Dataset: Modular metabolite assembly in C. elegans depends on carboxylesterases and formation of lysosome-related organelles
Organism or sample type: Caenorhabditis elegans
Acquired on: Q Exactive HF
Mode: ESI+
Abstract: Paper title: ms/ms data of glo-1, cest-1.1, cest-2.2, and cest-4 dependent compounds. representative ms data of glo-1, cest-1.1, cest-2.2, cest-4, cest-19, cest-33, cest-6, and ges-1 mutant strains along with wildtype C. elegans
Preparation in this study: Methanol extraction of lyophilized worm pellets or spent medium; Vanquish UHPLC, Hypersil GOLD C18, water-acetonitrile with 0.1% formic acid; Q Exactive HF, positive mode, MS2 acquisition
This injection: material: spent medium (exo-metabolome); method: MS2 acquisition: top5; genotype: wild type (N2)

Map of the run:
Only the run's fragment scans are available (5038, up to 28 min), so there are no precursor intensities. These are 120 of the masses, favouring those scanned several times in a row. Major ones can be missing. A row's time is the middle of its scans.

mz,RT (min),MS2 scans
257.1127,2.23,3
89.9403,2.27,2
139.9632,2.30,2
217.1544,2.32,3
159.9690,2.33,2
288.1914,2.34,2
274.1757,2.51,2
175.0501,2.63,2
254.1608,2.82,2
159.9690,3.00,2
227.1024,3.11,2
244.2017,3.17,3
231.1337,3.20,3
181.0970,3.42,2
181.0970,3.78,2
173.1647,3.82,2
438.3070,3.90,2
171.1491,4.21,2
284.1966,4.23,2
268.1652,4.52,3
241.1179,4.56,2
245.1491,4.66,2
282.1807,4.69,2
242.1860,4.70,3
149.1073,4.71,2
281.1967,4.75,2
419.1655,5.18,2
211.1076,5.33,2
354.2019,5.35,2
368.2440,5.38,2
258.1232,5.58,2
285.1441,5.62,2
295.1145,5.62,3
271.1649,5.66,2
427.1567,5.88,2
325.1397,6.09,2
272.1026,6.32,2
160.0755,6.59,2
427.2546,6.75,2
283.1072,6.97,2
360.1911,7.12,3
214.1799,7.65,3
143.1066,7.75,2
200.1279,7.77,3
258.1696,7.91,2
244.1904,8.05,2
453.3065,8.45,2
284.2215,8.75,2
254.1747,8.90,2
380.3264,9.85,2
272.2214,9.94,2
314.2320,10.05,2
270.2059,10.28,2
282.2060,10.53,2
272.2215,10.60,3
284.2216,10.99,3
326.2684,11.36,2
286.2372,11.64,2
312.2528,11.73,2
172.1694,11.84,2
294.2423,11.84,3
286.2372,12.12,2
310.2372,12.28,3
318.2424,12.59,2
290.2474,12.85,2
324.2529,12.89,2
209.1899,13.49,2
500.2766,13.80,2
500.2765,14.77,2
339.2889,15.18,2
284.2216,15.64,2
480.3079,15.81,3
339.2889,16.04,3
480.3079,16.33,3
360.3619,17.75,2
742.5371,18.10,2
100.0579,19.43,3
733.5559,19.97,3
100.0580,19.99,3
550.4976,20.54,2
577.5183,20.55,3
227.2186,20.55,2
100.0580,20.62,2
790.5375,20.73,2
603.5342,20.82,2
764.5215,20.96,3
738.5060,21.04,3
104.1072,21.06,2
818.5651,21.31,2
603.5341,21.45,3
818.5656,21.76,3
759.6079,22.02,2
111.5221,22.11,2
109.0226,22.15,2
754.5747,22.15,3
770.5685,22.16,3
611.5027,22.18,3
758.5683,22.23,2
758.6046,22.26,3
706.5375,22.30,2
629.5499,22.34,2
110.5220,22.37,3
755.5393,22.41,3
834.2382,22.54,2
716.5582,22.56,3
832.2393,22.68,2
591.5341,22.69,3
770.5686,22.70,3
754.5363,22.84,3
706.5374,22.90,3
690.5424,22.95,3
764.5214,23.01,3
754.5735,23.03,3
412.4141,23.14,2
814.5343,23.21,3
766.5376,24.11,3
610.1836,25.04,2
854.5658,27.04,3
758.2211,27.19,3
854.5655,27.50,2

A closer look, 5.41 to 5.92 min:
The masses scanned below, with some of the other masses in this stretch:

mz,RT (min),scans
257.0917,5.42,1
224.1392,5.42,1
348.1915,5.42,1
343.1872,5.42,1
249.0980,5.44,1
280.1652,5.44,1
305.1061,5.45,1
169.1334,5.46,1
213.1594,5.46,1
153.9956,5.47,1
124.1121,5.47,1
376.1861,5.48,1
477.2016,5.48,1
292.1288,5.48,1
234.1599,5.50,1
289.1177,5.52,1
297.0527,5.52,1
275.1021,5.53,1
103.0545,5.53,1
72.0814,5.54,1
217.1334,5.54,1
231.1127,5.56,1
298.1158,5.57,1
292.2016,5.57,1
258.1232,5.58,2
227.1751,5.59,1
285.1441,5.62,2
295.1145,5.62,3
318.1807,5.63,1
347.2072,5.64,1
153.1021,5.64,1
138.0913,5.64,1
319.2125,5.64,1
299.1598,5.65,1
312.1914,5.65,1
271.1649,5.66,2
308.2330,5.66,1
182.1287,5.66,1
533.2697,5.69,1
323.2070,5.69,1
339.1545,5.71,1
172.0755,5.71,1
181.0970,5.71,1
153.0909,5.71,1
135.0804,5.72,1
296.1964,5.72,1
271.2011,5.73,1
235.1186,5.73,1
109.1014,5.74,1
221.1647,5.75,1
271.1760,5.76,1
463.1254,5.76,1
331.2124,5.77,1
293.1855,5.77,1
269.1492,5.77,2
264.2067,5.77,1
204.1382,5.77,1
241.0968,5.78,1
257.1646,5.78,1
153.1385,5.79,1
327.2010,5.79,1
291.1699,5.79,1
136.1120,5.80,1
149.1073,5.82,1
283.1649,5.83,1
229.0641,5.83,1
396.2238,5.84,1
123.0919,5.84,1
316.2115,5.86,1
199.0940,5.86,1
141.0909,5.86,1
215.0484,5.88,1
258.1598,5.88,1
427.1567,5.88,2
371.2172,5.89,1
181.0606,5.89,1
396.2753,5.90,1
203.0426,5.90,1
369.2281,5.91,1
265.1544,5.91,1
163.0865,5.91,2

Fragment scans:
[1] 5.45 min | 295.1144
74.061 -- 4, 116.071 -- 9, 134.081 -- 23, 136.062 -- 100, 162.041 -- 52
Likely formula C11H14N6O4 ([M+H]+, ion C11H15N6O4+). Confidence 0.99.
Structure candidates for C11H14N6O4 [M+H]+, most likely first:
  COC(=O)C(NC(=O)Nc1ncnc2nc[nH]c12)C(C)O (in silico): 0.21
  not listed: 0.79
Peak formulas, by exact mass:
  162.041 C6H4N5O+ (C5H11NO3 lost)
  134.081 C5H12NO3+ (C6H3N5O lost)
  116.071 C5H10NO2+ (C6H5N5O2 lost)
  74.061 C3H8NO+

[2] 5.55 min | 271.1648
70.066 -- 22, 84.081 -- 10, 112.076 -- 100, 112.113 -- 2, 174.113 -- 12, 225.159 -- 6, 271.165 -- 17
Likely formula C13H22N2O4 ([M+H]+, ion C13H23N2O4+). Confidence 0.96. Class: Carboxylic acids and derivatives.
Peak formulas, by exact mass:
  271.165 precursor
  225.159 C12H21N2O2+ (CH2O2 lost)
  174.113 C8H16NO3+ (C5H7NO lost)
  112.076 C6H10NO+ (C7H13NO3 lost)
  84.081 C5H10N+ (C8H13NO4 lost)
  70.066 C4H8N+

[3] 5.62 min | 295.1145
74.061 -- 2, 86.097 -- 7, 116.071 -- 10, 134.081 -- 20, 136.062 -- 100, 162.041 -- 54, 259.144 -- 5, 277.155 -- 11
Likely formula C11H14N6O4 ([M+H]+, ion C11H15N6O4+). Confidence 0.99.
Structure candidates for C11H14N6O4 [M+H]+, most likely first:
  COC(=O)C(NC(=O)Nc1ncnc2nc[nH]c12)C(C)O (in silico): 0.21
  not listed: 0.79
Peak formulas, by exact mass:
  162.041 C6H4N5O+ (C5H11NO3 lost)
  134.081 C5H12NO3+ (C6H3N5O lost)
  116.071 C5H10NO2+ (C6H5N5O2 lost)
  86.097 C5H12N+

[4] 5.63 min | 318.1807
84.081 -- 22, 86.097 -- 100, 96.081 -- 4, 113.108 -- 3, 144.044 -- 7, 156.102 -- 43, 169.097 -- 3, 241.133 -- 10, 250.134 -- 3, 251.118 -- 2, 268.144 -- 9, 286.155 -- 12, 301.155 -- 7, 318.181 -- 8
Likely formula C17H23N3O3 ([M+H]+, ion C17H24N3O3+). Confidence 0.83.
Peak formulas, by exact mass:
  318.181 precursor
  301.155 C17H21N2O3+ (NH3 lost)
  268.144 C16H18N3O+
  241.133 C15H17N2O+ (C2H7NO2 lost)
  156.102 C8H14NO2+ (C9H10N2O lost)
  144.044 C9H6NO+ (C8H18N2O2 lost)
  86.097 C5H12N+
  84.081 C5H10N+

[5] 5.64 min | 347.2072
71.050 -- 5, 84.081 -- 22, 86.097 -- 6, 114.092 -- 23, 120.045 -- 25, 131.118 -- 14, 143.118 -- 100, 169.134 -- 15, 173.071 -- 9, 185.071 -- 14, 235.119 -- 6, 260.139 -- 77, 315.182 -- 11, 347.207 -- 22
Ion formula probably C18H27N4O3+. Confidence 0.63.
Peak formulas, by exact mass:
  347.207 precursor
  315.182 C17H23N4O2+ (CH4O lost)
  260.139 C14H18N3O2+ (C4H9NO lost)
  235.119 C11H15N4O2+ (C7H12O lost)
  185.071 C11H9N2O+ (C7H18N2O2 lost)
  173.071 C10H9N2O+ (C8H18N2O2 lost)
  169.134 C9H17N2O+ (C9H10N2O2 lost)
  143.118 C7H15N2O+
  131.118 C6H15N2O+
  120.045 C7H6NO+
  114.092 C6H12NO+
  86.097 C5H12N+
  84.081 C5H10N+
  71.050 C4H7O+

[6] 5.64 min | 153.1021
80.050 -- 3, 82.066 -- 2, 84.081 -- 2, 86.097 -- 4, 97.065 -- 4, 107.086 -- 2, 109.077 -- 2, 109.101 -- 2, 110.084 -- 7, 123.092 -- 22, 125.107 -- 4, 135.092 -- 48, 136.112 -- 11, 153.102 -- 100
Composition C8H13N2O+; not identified further. Confidence 0.98.
Peak formulas, by exact mass:
  153.102 precursor
  135.092 C8H11N2+ (H2O lost)
  125.107 C7H13N2+ (CO lost)
  123.092 C7H11N2+ (CH2O lost)
  109.077 C6H9N2+ (C2H4O lost)
  97.065 C6H9O+ (C2H4N2 lost)
  86.097 C5H12N+ (C3HNO lost)
  84.081 C5H10N+ (C3H3NO lost)
  82.066 C5H8N+ (C3H5NO lost)
  80.050 C5H6N+ (C3H7NO lost)

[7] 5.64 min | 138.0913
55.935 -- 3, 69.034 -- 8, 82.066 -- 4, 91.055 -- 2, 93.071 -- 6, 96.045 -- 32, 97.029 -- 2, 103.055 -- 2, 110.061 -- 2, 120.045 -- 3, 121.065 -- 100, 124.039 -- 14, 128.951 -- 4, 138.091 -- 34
Tentatively Tyramine, NCCc1ccc(O)cc1 (C8H11NO, [M+H]+). Confidence 0.58.
Structure candidates for C8H11NO [M+H]+, most likely first:
  Tyramine, NCCc1ccc(O)cc1: 0.58
  m-Tyramine, NCCc1cccc(O)c1: 0.04
  not listed: 0.38
Peak formulas, by exact mass:
  138.091 precursor
  121.065 C8H9O+ (NH3 lost)
  96.045 C5H6NO+ (C3H6 lost)
  93.071 C7H9+ (CH3NO lost)
  69.034 C4H5O+ (C4H7N lost)

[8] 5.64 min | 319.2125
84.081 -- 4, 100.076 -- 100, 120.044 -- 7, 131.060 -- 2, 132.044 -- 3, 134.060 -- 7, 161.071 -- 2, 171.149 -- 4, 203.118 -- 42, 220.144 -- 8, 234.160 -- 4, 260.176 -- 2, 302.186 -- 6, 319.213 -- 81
Composition C17H27N4O2+; not identified further. Another ion of the same compound would help confirm this. Confidence 0.95.
Peak formulas, by exact mass:
  319.213 precursor
  234.160 C13H20N3O+ (C4H7NO lost)
  220.144 C12H18N3O+ (C5H9NO lost)
  203.118 C12H15N2O+ (C5H12N2O lost)
  134.060 C8H8NO+ (C9H19N3O lost)
  120.044 C7H6NO+ (C10H21N3O lost)
  100.076 C5H10NO+

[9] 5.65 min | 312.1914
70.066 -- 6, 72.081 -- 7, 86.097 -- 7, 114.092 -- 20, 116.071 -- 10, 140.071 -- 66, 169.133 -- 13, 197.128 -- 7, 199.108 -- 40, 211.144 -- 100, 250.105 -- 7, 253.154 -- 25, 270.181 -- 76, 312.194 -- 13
Likely formula C15H25N3O4 ([M+H]+, ion C15H26N3O4+). Confidence 0.82.
Peak formulas, by exact mass:
  312.194 precursor
  270.181 C13H24N3O3+ (C2H2O lost)
  253.154 C13H21N2O3+ (C2H5NO lost)
  211.144 C11H19N2O2+ (C4H7NO2 lost)
  199.108 C9H15N2O3+ (C6H11NO lost)
  197.128 C10H17N2O2+ (C5H9NO2 lost)
  169.133 C9H17N2O+ (C6H9NO3 lost)
  140.071 C7H10NO2+ (C8H16N2O2 lost)
  116.071 C5H10NO2+ (C10H16N2O2 lost)
  114.092 C6H12NO+ (C9H14N2O3 lost)
  86.097 C5H12N+
  72.081 C4H10N+
  70.066 C4H8N+

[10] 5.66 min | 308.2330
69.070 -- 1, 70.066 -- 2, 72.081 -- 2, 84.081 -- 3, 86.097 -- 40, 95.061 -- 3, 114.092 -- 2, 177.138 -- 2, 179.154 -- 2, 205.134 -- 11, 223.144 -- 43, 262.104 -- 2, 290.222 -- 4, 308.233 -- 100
Composition C17H30N3O2+; not identified further. Confidence 0.97.
Peak formulas, by exact mass:
  308.233 precursor
  223.144 C12H19N2O2+ (C5H11N lost)
  205.134 C12H17N2O+ (C5H13NO lost)
  177.138 C11H17N2+ (C6H13NO2 lost)
  95.061 C5H7N2+
  86.097 C5H12N+
  84.081 C5H10N+

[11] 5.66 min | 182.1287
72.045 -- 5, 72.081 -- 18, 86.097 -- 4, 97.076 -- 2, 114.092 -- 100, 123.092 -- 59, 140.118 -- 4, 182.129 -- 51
Composition C9H16N3O+; not identified further. Confidence 1.00.
Peak formulas, by exact mass:
  182.129 precursor
  140.118 C7H14N3+ (C2H2O lost)
  123.092 C7H11N2+ (C2H5NO lost)
  114.092 C6H12NO+ (C3H4N2 lost)
  72.081 C4H10N+ (C5H6N2O lost)
  72.045 C3H6NO+ (C6H10N2 lost)

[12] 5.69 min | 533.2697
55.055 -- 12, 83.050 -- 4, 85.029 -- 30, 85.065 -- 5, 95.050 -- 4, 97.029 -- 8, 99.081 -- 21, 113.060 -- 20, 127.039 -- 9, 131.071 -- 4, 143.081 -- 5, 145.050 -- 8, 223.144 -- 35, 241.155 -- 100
Fragments with one fitting formula: 145.050 C6H9O4+, 143.081 C6H11N2O2+, 127.039 C6H7O3+, 113.060 C6H9O2+, 99.081 C6H11O+, 97.029 C5H5O2+, 85.065 C5H9O+, 85.029 C4H5O2+.

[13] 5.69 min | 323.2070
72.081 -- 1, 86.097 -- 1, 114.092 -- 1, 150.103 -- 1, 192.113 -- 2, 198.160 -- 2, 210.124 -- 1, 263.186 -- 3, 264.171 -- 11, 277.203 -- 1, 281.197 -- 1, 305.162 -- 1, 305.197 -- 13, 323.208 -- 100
Likely formula C16H26N4O3 ([M+H]+, ion C16H27N4O3+). Confidence 0.87.
Peak formulas, by exact mass:
  323.208 precursor
  305.197 C16H25N4O2+ (H2O lost)
  281.197 C14H25N4O2+ (C2H2O lost)
  277.203 C15H25N4O+ (CH2O2 lost)
  264.171 C14H22N3O2+ (C2H5NO lost)
  210.124 C10H16N3O2+ (C6H11NO lost)
  198.160 C10H20N3O+ (C6H7NO2 lost)
  192.113 C10H14N3O+ (C6H13NO2 lost)
  150.103 C8H12N3+ (C8H15NO3 lost)
  114.092 C6H12NO+
  86.097 C5H12N+

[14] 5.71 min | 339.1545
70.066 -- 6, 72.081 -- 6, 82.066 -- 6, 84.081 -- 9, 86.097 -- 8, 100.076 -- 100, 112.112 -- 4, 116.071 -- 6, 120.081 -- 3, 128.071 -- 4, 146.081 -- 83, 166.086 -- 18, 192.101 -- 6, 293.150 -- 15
Likely formula C16H22N2O6 ([M+H]+, ion C16H23N2O6+). Confidence 0.97. Class: Carboxylic acids and derivatives.
Peak formulas, by exact mass:
  293.150 C15H21N2O4+ (CH2O2 lost)
  166.086 C9H12NO2+ (C7H11NO4 lost)
  146.081 C6H12NO3+ (C10H11NO3 lost)
  128.071 C6H10NO2+
  116.071 C5H10NO2+
  112.112 C7H14N+
  100.076 C5H10NO+
  86.097 C5H12N+
  84.081 C5H10N+
  82.066 C5H8N+
  72.081 C4H10N+
  70.066 C4H8N+

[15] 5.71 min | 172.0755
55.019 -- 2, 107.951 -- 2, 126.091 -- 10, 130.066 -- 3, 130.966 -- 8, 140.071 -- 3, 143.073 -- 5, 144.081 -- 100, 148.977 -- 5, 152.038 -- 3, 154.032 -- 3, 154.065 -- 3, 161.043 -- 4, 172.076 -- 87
Composition C11H10NO+; not identified further. Confidence 0.93.
Peak formulas, by exact mass:
  172.076 precursor
  144.081 C10H10N+ (CO lost)

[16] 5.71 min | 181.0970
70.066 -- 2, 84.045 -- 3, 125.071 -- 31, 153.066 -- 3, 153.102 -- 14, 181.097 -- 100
Composition C9H13N2O2+; not identified further. Confidence 1.00.
Peak formulas, by exact mass:
  181.097 precursor
  153.102 C8H13N2O+ (CO lost)
  153.066 C7H9N2O2+ (C2H4 lost)
  125.071 C6H9N2O+ (C3H4O lost)
  84.045 C4H6NO+ (C5H7NO lost)
  70.066 C4H8N+ (C5H5NO2 lost)

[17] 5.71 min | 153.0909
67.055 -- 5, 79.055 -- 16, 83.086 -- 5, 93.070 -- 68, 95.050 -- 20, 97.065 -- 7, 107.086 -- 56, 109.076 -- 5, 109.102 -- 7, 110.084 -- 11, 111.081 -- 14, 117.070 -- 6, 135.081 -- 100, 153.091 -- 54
Composition C9H13O2+; not identified further. Confidence 1.00.
Peak formulas, by exact mass:
  153.091 precursor
  135.081 C9H11O+ (H2O lost)
  117.070 C9H9+ (2 H2O lost)
  111.081 C7H11O+ (C2H2O lost)
  109.102 C8H13+ (CO2 lost)
  107.086 C8H11+ (CH2O2 lost)
  97.065 C6H9O+ (C3H4O lost)
  95.050 C6H7O+ (C3H6O lost)
  93.070 C7H9+ (C2H4O2 lost)
  83.086 C6H11+ (C3H2O2 lost)
  79.055 C6H7+ (C3H6O2 lost)
  67.055 C5H7+ (C4H6O2 lost)

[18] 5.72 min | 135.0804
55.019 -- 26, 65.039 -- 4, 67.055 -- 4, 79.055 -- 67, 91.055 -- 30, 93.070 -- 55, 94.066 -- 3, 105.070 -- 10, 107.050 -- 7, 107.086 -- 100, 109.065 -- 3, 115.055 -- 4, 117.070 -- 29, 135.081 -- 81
Composition C9H11O+; not identified further. Confidence 1.00.
Peak formulas, by exact mass:
  135.081 precursor
  117.070 C9H9+ (H2O lost)
  107.086 C8H11+ (CO lost)
  107.050 C7H7O+ (C2H4 lost)
  105.070 C8H9+ (CH2O lost)
  93.070 C7H9+ (C2H2O lost)
  91.055 C7H7+ (C2H4O lost)
  79.055 C6H7+ (C3H4O lost)
  67.055 C5H7+ (C4H4O lost)
  55.019 C3H3O+ (C6H8 lost)

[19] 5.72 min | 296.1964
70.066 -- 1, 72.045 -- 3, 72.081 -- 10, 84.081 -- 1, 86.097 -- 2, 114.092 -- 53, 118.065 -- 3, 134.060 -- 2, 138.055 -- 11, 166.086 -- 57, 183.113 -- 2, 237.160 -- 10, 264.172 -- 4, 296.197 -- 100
Composition C15H26N3O3+; not identified further. Confidence 0.99.
Peak formulas, by exact mass:
  296.197 precursor
  264.172 C14H22N3O2+ (CH4O lost)
  237.160 C13H21N2O2+ (C2H5NO lost)
  183.113 C9H15N2O2+ (C6H11NO lost)
  166.086 C9H12NO2+ (C6H14N2O lost)
  138.055 C7H8NO2+ (C8H18N2O lost)
  118.065 C8H8N+ (C7H18N2O3 lost)
  114.092 C6H12NO+ (C9H14N2O2 lost)
  72.081 C4H10N+
  72.045 C3H6NO+

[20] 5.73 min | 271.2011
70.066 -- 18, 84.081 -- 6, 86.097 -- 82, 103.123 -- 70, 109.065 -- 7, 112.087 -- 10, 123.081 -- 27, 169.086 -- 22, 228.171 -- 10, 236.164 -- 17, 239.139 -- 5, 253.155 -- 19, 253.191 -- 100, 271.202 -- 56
Likely formula C14H26N2O3 ([M+H]+, ion C14H27N2O3+). Confidence 0.95.
Structure candidates for C14H26N2O3 [M+H]+, most likely first:
  NCCCCCNC(=O)CC1(CC(=O)O)CCCC1: 0.13
  not listed: 0.87
Peak formulas, by exact mass:
  271.202 precursor
  253.191 C14H25N2O2+ (H2O lost)
  169.086 C9H13O3+ (C5H14N2 lost)
  123.081 C8H11O+ (C6H16N2O2 lost)
  109.065 C7H9O+ (C7H18N2O2 lost)
  103.123 C5H15N2+ (C9H12O3 lost)
  86.097 C5H12N+ (C9H15NO3 lost)
  84.081 C5H10N+ (C9H17NO3 lost)
  70.066 C4H8N+

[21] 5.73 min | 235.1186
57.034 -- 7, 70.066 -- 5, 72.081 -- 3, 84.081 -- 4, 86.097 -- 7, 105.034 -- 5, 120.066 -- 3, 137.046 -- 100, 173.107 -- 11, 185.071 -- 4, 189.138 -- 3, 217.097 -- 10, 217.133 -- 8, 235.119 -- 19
Ion formula probably C11H15N4O2+. Confidence 0.68.
Structure candidates for C11H14N4O2 [M+H]+, most likely first:
  Cyclo(his-pro), O=C1C(Cc2cnc[nH]2)N=C(O)C2CCCN12: 0.07
  3-(6-oxo-1H-purin-9-yl)hexanal, CCCC(CC=O)n1cnc2c(=O)[nH]cnc21: 0.03
  not listed: 0.90
Peak formulas, by exact mass:
  235.119 precursor
  137.046 C5H5N4O+ (C6H10O lost)
  105.034 C7H5O+ (C4H10N4O lost)
  86.097 C5H12N+ (C6H3N3O2 lost)
  84.081 C5H10N+ (C6H5N3O2 lost)
  70.066 C4H8N+ (C7H7N3O2 lost)
  57.034 C3H5O+ (C8H10N4O lost)

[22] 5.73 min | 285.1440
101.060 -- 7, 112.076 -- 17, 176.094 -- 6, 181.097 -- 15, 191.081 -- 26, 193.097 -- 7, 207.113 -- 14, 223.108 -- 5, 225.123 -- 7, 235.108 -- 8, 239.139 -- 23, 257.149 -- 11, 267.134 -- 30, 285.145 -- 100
Likely formula C13H20N2O5 ([M+H]+, ion C13H21N2O5+). Confidence 0.88.
Peak formulas, by exact mass:
  285.145 precursor
  257.149 C12H21N2O4+ (CO lost)
  239.139 C12H19N2O3+ (CH2O2 lost)
  235.108 C12H15N2O3+
  225.123 C11H17N2O3+ (C2H4O2 lost)
  223.108 C11H15N2O3+ (C2H6O2 lost)
  207.113 C11H15N2O2+ (C2H6O3 lost)
  193.097 C10H13N2O2+ (C3H8O3 lost)
  191.081 C10H11N2O2+
  181.097 C9H13N2O2+ (C4H8O3 lost)
  176.094 C10H12N2O+•
  112.076 C6H10NO+ (C7H11NO4 lost)
  101.060 C5H9O2+ (C8H12N2O3 lost)

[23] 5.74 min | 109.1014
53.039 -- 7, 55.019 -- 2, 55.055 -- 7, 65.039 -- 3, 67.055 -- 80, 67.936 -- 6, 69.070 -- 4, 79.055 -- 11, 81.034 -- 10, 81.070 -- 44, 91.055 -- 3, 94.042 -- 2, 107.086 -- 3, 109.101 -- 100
Composition C8H13+; not identified further. Confidence 1.00.
Peak formulas, by exact mass:
  109.101 precursor
  81.070 C6H9+ (C2H4 lost)
  79.055 C6H7+ (C2H6 lost)
  69.070 C5H9+ (C3H4 lost)
  67.055 C5H7+ (C3H6 lost)
  55.055 C4H7+ (C4H6 lost)
  53.039 C4H5+ (C4H8 lost)

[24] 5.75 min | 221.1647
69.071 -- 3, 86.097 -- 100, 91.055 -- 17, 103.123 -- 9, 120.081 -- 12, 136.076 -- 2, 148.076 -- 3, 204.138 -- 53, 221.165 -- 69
Likely formula C13H20N2O ([M+H]+, ion C13H21N2O+). Confidence 0.99. Class: Benzene and substituted derivatives.
Structure candidates for C13H20N2O [M+H]+, most likely first:
  N-(5-aminopentyl)-2-phenylacetamide, NCCCCCNC(=O)Cc1ccccc1 (in silico): 0.23
  not listed: 0.77
Peak formulas, by exact mass:
  221.165 precursor
  204.138 C13H18NO+ (NH3 lost)
  120.081 C8H10N+ (C5H11NO lost)
  103.123 C5H15N2+ (C8H6O lost)
  91.055 C7H7+ (C6H14N2O lost)
  86.097 C5H12N+ (C8H9NO lost)

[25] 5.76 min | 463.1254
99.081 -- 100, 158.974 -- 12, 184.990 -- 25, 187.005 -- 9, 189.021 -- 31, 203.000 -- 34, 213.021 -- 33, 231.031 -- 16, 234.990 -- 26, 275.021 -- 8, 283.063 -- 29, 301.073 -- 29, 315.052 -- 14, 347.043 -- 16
Precursor loses C6H10O5 to 301.073, C6H12O6 to 283.063. Fragments with one fitting formula: 99.081 C6H11O+.

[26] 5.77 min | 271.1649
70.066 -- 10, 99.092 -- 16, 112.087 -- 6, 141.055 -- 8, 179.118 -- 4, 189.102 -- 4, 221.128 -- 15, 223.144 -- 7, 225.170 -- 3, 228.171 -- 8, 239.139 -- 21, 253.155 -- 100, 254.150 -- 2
Likely formula C13H22N2O4 ([M+H]+, ion C13H23N2O4+). Confidence 0.94.
Peak formulas, by exact mass:
  253.155 C13H21N2O3+ (H2O lost)
  239.139 C12H19N2O3+ (CH4O lost)
  223.144 C12H19N2O2+ (CH4O2 lost)
  221.128 C12H17N2O2+
  189.102 C11H13N2O+
  141.055 C7H9O3+ (C6H14N2O lost)
  99.092 C5H11N2+ (C8H12O4 lost)
  70.066 C4H8N+

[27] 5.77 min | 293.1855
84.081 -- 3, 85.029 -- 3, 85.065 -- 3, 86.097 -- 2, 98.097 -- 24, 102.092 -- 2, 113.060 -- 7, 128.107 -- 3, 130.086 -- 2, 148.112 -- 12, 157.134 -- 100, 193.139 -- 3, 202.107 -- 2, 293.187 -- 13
Composition C16H25N2O3+; not identified further. Confidence 1.00.
Peak formulas, by exact mass:
  293.187 precursor
  157.134 C8H17N2O+ (C8H8O2 lost)
  148.112 C10H14N+ (C6H11NO3 lost)
  113.060 C6H9O2+ (C10H16N2O lost)
  98.097 C6H12N+ (C10H13NO3 lost)

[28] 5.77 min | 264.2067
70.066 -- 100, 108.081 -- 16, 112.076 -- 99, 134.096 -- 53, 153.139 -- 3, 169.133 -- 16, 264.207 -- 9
Likely formula C15H25N3O ([M+H]+, ion C15H26N3O+). Confidence 0.73.
Peak formulas, by exact mass:
  264.207 precursor
  169.133 C9H17N2O+ (C6H9N lost)
  134.096 C9H12N+ (C6H14N2O lost)
  112.076 C6H10NO+ (C9H16N2 lost)
  108.081 C7H10N+ (C8H16N2O lost)
  70.066 C4H8N+ (C11H18N2O lost)

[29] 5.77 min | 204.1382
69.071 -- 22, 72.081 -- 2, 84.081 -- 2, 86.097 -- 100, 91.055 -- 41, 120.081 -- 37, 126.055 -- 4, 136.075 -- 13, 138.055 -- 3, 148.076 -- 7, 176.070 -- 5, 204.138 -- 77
Appears at about the same time as scan 24, and together they fit one molecule, C13H20N2O, as [M+H]+ there and [M+H-NH3]+ here. The ion is then C13H18NO+.
Peak formulas, by exact mass:
  204.138 precursor
  148.076 C9H10NO+ (C4H8 lost)
  136.075 C8H10NO+ (C5H8 lost)
  120.081 C8H10N+ (C5H8O lost)
  91.055 C7H7+ (C6H11NO lost)
  86.097 C5H12N+ (C8H6O lost)
  69.071 C5H9+ (C8H9NO lost)

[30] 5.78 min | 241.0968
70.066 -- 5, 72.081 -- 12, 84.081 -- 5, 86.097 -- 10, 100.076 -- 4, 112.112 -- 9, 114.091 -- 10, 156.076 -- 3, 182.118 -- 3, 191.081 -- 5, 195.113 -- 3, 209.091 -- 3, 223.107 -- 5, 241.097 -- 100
Ion formula probably C14H13N2O2+.

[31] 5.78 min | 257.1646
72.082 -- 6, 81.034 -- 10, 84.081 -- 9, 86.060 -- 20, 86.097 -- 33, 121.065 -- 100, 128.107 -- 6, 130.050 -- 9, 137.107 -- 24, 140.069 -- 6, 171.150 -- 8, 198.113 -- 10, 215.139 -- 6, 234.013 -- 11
Likely formula C16H20N2O ([M+H]+, ion C16H21N2O+). Confidence 0.83.
Peak formulas, by exact mass:
  137.107 C8H13N2+ (C8H8O lost)
  128.107 C7H14NO+ (C9H7N lost)
  121.065 C8H9O+ (C8H12N2 lost)
  86.097 C5H12N+ (C11H9NO lost)
  86.060 C4H8NO+ (C12H13N lost)
  84.081 C5H10N+ (C11H11NO lost)
  81.034 C5H5O+ (C11H16N2 lost)
  72.082 C4H10N+ (C12H11NO lost)

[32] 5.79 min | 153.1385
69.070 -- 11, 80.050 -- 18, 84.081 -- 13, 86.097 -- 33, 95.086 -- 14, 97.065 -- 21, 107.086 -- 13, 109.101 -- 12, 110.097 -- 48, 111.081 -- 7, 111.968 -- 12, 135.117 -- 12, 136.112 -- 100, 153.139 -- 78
Composition C9H17N2+; not identified further. Confidence 1.00.
Peak formulas, by exact mass:
  153.139 precursor
  136.112 C9H14N+ (NH3 lost)
  110.097 C7H12N+ (C2H5N lost)
  109.101 C8H13+ (CH4N2 lost)
  107.086 C8H11+ (CH6N2 lost)
  95.086 C7H11+ (C2H6N2 lost)
  86.097 C5H12N+ (C4H5N lost)
  84.081 C5H10N+ (C4H7N lost)
  80.050 C5H6N+ (C4H11N lost)
  69.070 C5H9+ (C4H8N2 lost)

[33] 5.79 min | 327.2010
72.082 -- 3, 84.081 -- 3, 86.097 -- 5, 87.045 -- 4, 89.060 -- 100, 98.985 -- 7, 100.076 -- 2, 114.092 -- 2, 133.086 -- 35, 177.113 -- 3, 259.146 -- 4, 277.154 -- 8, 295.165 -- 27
Ion formula probably C14H31O8+. Another ion of the same compound would help confirm this. Confidence 0.64.
Peak formulas, by exact mass:
  133.086 C6H13O3+ (C8H18O5 lost)
  89.060 C4H9O2+

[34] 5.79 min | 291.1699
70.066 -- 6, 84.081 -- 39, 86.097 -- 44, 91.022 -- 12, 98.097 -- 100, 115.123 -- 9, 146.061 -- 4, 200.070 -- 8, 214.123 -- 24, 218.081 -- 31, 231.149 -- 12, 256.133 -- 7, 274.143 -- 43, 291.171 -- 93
Composition C16H23N2O3+; not identified further. Confidence 0.98.
Peak formulas, by exact mass:
  291.171 precursor
  256.133 C16H18NO2+ (H2O + NH3 lost)
  231.149 C14H19N2O+ (C2H4O2 lost)
  218.081 C12H12NO3+ (C4H11N lost)
  214.123 C14H16NO+ (C2H7NO2 lost)
  146.061 C9H8NO+ (C7H15NO2 lost)
  115.123 C6H15N2+ (C10H8O3 lost)
  98.097 C6H12N+ (C10H11NO3 lost)
  86.097 C5H12N+
  84.081 C5H10N+
  70.066 C4H8N+

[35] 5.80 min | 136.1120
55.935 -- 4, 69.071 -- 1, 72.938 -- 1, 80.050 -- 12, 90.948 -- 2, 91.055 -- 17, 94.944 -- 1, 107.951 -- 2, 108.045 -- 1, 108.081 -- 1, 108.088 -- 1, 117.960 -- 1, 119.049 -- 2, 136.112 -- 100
Composition C9H14N+; not identified further. Confidence 1.00.
Peak formulas, by exact mass:
  136.112 precursor
  108.081 C7H10N+ (C2H4 lost)
  91.055 C7H7+ (C2H7N lost)
  80.050 C5H6N+ (C4H8 lost)
  69.071 C5H9+ (C4H5N lost)

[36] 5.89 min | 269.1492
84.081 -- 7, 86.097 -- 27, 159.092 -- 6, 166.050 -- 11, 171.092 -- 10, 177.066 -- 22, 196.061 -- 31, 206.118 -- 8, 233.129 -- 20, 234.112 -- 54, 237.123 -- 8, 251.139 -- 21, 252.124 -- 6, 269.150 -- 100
Composition C13H21N2O4+; not identified further. Confidence 0.94.
Peak formulas, by exact mass:
  269.150 precursor
  252.124 C13H18NO4+ (NH3 lost)
  251.139 C13H19N2O3+ (H2O lost)
  237.123 C12H17N2O3+ (CH4O lost)
  234.112 C13H16NO3+ (H2O + NH3 lost)
  233.129 C13H17N2O2+ (2 H2O lost)
  206.118 C12H16NO2+ (CH5NO2 lost)
  196.061 C9H10NO4+ (C4H11N lost)
  171.092 C11H11N2+
  166.050 C8H8NO3+ (C5H13NO lost)
  159.092 C10H11N2+
  86.097 C5H12N+ (C8H9NO4 lost)
  84.081 C5H10N+ (C8H11NO4 lost)

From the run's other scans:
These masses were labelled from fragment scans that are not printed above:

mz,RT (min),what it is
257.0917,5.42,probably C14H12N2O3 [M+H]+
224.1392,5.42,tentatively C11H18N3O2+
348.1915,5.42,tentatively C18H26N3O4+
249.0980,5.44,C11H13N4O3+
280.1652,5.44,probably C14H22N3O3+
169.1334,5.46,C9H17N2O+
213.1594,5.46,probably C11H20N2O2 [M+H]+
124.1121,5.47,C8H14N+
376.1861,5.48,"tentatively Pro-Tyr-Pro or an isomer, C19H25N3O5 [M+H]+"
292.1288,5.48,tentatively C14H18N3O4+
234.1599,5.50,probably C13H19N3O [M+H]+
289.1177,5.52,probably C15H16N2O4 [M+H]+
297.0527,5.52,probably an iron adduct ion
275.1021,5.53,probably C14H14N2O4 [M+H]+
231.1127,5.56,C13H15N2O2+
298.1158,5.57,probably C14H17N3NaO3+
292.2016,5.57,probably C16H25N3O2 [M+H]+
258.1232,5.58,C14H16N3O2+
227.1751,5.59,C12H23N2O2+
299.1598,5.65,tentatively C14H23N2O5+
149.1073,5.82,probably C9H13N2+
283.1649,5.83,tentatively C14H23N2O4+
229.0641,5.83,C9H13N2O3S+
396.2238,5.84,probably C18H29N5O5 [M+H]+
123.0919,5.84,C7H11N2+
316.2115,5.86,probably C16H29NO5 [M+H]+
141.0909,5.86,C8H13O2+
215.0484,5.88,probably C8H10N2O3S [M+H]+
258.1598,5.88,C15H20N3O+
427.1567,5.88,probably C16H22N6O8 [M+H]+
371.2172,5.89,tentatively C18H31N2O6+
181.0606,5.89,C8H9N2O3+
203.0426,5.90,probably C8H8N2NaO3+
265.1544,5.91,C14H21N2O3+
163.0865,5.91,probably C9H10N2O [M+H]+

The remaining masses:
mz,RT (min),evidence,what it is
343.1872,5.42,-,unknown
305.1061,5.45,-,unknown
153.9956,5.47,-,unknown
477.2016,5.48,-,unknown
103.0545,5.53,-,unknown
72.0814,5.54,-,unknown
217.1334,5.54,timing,probably [M+H-NH3]+ of the molecule that gives 234.1599 (C13H19N3O)
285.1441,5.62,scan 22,probably C13H20N2O5 [M+H]+
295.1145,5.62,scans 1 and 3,probably C11H14N6O4 [M+H]+
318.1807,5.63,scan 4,probably C17H23N3O3 [M+H]+
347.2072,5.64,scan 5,tentatively C18H27N4O3+
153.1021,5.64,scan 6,C8H13N2O+
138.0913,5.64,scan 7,"tentatively Tyramine, C8H11NO [M+H]+"
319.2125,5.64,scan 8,probably C17H27N4O2+
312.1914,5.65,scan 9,probably C15H25N3O4 [M+H]+
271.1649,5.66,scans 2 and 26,probably C13H22N2O4 [M+H]+
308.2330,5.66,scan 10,C17H30N3O2+
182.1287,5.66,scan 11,C9H16N3O+
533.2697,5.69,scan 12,unknown
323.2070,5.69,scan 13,probably C16H26N4O3 [M+H]+
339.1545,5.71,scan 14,probably C16H22N2O6 [M+H]+
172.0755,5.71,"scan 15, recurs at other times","C11H10NO+ (perhaps background, or a peak's tail)"
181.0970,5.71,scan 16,C9H13N2O2+
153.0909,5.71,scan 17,C9H13O2+
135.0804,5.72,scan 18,C9H11O+
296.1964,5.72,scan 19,C15H26N3O3+
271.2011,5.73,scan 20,probably C14H26N2O3 [M+H]+
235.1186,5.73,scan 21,tentatively C11H15N4O2+
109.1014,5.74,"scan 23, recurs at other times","C8H13+ (perhaps background, or a peak's tail)"
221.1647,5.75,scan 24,probably C13H20N2O [M+H]+
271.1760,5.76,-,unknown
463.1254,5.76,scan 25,unknown
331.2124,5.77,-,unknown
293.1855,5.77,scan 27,C16H25N2O3+
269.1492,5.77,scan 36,C13H21N2O4+
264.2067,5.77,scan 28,probably C15H25N3O [M+H]+
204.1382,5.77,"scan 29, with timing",probably [M+H-NH3]+ of the molecule that gives 221.1647 (C13H20N2O)
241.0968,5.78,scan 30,tentatively C14H13N2O2+
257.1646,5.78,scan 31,probably C16H20N2O [M+H]+
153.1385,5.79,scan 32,C9H17N2+
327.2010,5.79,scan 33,tentatively C14H31O8+
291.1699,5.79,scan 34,C16H23N2O3+
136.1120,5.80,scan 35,C9H14N+
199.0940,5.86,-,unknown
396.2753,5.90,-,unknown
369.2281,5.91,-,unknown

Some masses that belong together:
- At 5.50 min, 2 masses probably come from one molecule, C13H19N3O: 234.1599 [M+H]+ and 217.1334 [M+H-NH3]+.
- At 5.75 min, 2 masses probably come from one molecule, C13H20N2O: 221.1647 [M+H]+ and 204.1382 [M+H-NH3]+.